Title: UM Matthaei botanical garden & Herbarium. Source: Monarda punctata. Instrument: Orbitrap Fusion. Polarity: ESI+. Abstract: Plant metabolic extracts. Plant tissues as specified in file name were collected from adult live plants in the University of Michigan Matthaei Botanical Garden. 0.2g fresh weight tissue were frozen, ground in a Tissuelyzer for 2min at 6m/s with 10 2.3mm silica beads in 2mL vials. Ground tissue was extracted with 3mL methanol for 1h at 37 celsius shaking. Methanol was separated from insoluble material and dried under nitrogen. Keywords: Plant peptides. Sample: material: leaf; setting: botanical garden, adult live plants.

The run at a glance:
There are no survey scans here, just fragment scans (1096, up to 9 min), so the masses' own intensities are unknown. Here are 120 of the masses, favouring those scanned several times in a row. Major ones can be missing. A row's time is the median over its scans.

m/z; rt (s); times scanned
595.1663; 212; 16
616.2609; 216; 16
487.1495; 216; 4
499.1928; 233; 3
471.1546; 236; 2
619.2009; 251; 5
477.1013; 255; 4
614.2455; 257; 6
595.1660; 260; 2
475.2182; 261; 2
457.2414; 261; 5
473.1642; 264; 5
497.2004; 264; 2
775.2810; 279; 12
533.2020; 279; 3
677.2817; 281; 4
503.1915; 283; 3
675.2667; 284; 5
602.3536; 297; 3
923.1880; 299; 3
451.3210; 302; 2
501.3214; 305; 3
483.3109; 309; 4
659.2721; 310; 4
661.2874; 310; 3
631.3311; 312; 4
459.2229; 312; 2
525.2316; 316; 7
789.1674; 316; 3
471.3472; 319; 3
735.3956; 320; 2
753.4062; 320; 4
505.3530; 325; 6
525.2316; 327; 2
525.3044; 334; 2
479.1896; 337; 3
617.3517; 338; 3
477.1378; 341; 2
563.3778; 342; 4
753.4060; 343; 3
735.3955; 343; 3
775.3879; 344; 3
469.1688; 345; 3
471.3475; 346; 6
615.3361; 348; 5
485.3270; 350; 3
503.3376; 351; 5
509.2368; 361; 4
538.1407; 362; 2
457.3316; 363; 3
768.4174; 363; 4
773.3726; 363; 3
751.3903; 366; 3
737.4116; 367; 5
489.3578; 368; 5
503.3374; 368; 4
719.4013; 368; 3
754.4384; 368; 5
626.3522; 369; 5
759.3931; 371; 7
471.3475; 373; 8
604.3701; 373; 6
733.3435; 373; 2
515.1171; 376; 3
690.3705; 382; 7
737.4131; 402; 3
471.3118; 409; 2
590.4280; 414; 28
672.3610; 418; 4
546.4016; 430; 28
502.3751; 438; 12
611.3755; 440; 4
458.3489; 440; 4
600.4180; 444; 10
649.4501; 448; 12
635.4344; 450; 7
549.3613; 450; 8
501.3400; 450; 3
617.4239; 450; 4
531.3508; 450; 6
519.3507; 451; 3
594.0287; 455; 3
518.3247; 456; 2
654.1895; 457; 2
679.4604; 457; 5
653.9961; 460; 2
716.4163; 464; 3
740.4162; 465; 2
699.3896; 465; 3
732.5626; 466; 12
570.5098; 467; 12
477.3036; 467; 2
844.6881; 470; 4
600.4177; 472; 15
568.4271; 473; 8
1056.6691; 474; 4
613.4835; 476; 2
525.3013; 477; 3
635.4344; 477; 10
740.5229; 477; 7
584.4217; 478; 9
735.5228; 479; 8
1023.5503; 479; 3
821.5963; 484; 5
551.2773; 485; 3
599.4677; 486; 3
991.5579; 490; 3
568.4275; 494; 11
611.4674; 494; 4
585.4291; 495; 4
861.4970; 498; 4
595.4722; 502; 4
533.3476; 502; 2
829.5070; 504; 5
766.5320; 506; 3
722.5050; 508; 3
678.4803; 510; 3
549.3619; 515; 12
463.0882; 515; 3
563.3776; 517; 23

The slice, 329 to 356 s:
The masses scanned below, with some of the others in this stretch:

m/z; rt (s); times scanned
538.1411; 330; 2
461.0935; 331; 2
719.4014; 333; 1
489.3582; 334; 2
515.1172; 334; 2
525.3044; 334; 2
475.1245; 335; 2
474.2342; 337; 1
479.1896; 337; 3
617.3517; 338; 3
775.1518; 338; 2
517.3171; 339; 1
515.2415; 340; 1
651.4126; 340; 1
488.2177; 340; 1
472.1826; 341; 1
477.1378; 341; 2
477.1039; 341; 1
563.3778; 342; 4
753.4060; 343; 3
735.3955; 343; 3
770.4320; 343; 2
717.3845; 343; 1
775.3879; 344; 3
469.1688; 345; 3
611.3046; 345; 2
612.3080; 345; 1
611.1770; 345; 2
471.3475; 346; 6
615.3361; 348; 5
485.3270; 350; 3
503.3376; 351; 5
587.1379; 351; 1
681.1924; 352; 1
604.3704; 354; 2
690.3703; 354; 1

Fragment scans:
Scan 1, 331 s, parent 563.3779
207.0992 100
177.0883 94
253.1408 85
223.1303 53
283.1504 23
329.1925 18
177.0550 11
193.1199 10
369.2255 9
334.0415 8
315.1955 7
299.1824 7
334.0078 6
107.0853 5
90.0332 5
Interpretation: Unassigned.

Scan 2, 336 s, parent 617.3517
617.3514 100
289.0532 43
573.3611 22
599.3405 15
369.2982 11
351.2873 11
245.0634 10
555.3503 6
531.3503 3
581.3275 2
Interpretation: Assigned product ions: 599.3405 C29H52NaO11+, 573.3611 C28H54NaO10+, 369.2982 C20H42NaO4+, 289.0532 C9H14NaO9+. C29H54NaO12+; most likely C29H54O12 as [M+Na]+. No structure assigned.

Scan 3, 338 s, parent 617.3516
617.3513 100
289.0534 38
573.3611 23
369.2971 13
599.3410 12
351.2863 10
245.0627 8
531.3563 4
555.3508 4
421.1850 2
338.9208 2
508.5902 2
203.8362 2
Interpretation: Assigned ions: 573.3611 C28H54NaO10+, 289.0534 C9H14NaO9+. C29H54NaO12+; most likely C29H54O12 as [M+Na]+. No structure assigned.

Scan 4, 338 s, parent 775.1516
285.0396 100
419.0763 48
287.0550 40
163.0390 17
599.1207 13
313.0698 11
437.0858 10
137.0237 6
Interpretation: Ion formula probably C38H31O18+.

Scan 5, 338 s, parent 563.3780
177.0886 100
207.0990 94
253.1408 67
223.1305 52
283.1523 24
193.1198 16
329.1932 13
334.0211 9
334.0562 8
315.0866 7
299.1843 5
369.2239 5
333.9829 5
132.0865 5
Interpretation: Ranked ion formulas (unconfirmed): C27H56NaO10+, score 0.31.

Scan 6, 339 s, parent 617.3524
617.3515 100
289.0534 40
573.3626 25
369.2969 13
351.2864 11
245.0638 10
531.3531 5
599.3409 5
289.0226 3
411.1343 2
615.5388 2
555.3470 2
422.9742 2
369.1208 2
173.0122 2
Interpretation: C29H54NaO12+; most likely C29H54O12 as [M+Na]+. No structure assigned.

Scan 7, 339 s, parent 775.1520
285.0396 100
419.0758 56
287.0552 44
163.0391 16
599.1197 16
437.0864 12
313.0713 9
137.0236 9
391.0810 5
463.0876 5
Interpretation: Ion formula probably C38H31O18+.

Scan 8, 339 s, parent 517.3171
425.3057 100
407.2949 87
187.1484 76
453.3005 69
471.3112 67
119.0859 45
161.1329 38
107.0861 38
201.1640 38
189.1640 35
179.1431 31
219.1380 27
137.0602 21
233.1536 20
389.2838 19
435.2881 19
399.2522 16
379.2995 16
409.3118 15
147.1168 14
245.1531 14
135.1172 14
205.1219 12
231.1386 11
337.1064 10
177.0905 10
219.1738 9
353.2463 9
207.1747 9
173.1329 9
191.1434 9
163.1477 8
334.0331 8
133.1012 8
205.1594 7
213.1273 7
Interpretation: C30H45O7+; most likely C30H44O7 as [M+H]+. No structure assigned.

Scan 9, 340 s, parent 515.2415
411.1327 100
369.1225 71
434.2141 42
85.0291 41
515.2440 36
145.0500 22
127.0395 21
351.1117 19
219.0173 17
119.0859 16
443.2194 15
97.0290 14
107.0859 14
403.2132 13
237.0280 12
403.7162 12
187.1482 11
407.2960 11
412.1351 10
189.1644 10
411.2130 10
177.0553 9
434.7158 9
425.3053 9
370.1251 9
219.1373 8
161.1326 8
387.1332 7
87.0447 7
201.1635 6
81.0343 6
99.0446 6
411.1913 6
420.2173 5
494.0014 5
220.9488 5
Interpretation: By mass alone: 145.0500 C6H9O4+, 127.0395 C6H7O3+, 119.0859 C9H11+, 97.0290 C5H5O2+, 85.0291 C4H5O2+.

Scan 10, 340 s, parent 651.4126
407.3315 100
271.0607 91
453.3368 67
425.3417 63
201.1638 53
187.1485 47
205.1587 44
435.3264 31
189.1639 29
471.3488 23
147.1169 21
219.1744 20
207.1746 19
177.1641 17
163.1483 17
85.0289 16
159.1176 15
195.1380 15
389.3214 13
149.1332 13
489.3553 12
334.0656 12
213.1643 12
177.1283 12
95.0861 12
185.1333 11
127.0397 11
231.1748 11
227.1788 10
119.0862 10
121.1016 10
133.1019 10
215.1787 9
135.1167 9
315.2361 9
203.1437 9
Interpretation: Fragment formulas: 453.3368 C30H45O3+, 425.3417 C29H45O2+, 407.3315 C29H43O+, 271.0607 C15H11O5+. Ion formula probably C36H59O10+.
Structure candidates for C36H58O10 [M+H]+, most likely first: Rosamultin, CC1CCC2(C(=O)OC3OC(CO)C(O)C(O)C3O)CCC3(C)C(=CCC4C5(C)CC(O)C(O)C(C)(C)C5CCC43C)C2C1(C)O, p=14%; CC1(C)CCC2(C(=O)O)CCC3(C)C(=CCC4C5(C)CC(O)C(OC6OC(CO)C(O)C(O)C6O)C(C)(CO)C5CCC43C)C2C1, p=4%; none of these, p=82%

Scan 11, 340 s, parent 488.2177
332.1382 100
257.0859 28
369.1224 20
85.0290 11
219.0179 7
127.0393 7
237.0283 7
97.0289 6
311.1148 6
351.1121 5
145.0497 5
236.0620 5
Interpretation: By mass alone: 127.0393 C6H7O3+, 97.0289 C5H5O2+, 85.0290 C4H5O2+.

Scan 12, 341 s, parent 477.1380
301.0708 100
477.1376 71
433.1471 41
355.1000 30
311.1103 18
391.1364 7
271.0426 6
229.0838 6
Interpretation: C21H26NaO11+; most likely C21H26O11 as [M+Na]+. No structure assigned.
Structure candidates for C21H26O11 [M+Na]+, most likely first: CC(=CCOC(=O)c1ccccc1)COC1OC(COC(=O)CC(=O)O)C(O)C(O)C1O (in silico), p=14%; none of these, p=86%

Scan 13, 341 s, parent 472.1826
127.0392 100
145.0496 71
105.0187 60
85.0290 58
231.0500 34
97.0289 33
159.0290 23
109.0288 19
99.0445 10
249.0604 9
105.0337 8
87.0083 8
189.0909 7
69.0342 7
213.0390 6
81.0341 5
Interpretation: Appears at about the same time as scan 12, and the two masses fit one molecule, C21H26O11, as [M+Na]+ there and [M+NH4]+ here. The ion is then C21H30NO11+.

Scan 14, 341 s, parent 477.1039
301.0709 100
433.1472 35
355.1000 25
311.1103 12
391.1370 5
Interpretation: [M+H]+ of C22H20O12; a weak lead is 6-O-Methylscutellarin, COc1c(OC2OC(C(=O)O)C(O)C(O)C2O)cc2oc(-c3ccc(O)cc3)cc(=O)c2c1O or something close to it. A better scan would help confirm this.
Structure candidates for C22H20O12 [M+H]+, most likely first: 6-O-Methylscutellarin, COc1c(OC2OC(C(=O)O)C(O)C(O)C2O)cc2oc(-c3ccc(O)cc3)cc(=O)c2c1O, p=11%; COc1ccc(-c2cc(=O)c3c(O)cc(O)cc3o2)cc1OC1OC(C(=O)O)C(O)C(O)C1O, p=6%; Diosmetin 7-glucuronide, COc1ccc(-c2cc(=O)c3c(O)cc(OC4OC(C(=O)O)C(O)C(O)C4O)cc3o2)cc1O, p=5%; COc1ccc(-c2cc(=O)c3c(O)c(O)c(OC4OC(C(=O)O)C(O)C(O)C4O)cc3o2)cc1, p=5%; Chrysoeriol glucuronide, COc1cc(-c2cc(=O)c3c(O)cc(OC4OC(C(=O)O)C(O)C(O)C4O)cc3o2)ccc1O, p=3%; none of these, p=70%

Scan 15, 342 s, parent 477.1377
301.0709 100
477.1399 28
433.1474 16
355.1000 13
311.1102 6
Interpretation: Fragments: 433.1474 C20H26NaO9+, 355.1000 C14H20NaO9+, 311.1102 C13H20NaO7+, 301.0709 C16H13O6+. C21H26NaO11+; most likely C21H26O11 as [M+Na]+. No structure assigned.
Structure candidates for C21H26O11 [M+Na]+, most likely first: CC(=CCOC(=O)c1ccccc1)COC1OC(COC(=O)CC(=O)O)C(O)C(O)C1O (in silico), p=14%; none of these, p=86%

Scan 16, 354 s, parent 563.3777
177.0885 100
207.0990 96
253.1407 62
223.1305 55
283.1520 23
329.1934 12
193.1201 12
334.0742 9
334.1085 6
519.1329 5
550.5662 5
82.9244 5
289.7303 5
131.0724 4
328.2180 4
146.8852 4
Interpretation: Ranked ion formulas (unconfirmed): C27H56NaO10+, score 0.50. If right, neutral C27H56O10, [M+Na]+.

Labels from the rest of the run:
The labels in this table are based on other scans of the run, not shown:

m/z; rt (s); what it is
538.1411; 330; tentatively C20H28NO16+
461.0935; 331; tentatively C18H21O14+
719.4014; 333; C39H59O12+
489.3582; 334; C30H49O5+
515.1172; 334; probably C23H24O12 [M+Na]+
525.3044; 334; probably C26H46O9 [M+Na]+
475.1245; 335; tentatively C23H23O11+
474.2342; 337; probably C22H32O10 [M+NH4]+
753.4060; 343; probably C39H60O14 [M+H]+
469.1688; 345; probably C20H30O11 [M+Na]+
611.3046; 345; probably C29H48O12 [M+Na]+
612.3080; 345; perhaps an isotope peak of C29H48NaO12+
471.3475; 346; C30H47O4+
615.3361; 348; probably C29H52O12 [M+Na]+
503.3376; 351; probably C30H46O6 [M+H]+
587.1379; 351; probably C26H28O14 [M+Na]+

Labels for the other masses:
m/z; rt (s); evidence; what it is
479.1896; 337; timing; probably [M+Na]+ of the molecule that gives 474.2342 (C22H32O10)
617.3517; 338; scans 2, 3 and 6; probably C29H54O12 [M+Na]+
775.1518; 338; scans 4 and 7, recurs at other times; tentatively C38H31O18+ (perhaps background, or a peak's tail)
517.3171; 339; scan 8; probably C30H44O7 [M+H]+
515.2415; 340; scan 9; unassigned
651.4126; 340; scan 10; tentatively C36H59O10+
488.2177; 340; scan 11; unassigned
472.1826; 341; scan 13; probably C21H26O11 [M+NH4]+
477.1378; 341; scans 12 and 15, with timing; probably [M+Na]+ of the molecule that gives 472.1826 (C21H26O11)
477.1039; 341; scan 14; tentatively 6-O-Methylscutellarin or an isomer, C22H20O12 [M+H]+
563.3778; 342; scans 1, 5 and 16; unassigned
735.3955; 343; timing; probably [M+H-H2O]+ of the molecule that gives 753.4060 (C39H60O14)
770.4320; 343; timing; probably [M+NH4]+ of the molecule that gives 753.4060 (C39H60O14)
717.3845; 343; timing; probably [M+H-2H2O]+ of the molecule that gives 753.4060 (C39H60O14)
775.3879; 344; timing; probably [M+Na]+ of the molecule that gives 753.4060 (C39H60O14)
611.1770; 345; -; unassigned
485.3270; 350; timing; probably [M+H-H2O]+ of the molecule that gives 503.3376 (C30H46O6)
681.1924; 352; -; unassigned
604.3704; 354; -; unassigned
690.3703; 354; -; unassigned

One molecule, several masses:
- At 337 s, 2 masses probably come from one molecule, C22H32O10: 474.2342 [M+NH4]+ and 479.1896 [M+Na]+.
- At 341 s, 2 masses probably come from one molecule, C21H26O11: 472.1826 [M+NH4]+ and 477.1378 [M+Na]+.
- At 343 s, 5 masses probably come from one molecule, C39H60O14: 753.4060 [M+H]+, 775.3879 [M+Na]+, 770.4320 [M+NH4]+, 735.3955 [M+H-H2O]+ and 717.3845 [M+H-2H2O]+.
- At 351 s, 2 masses probably come from one molecule, C30H46O6: 503.3376 [M+H]+ and 485.3270 [M+H-H2O]+.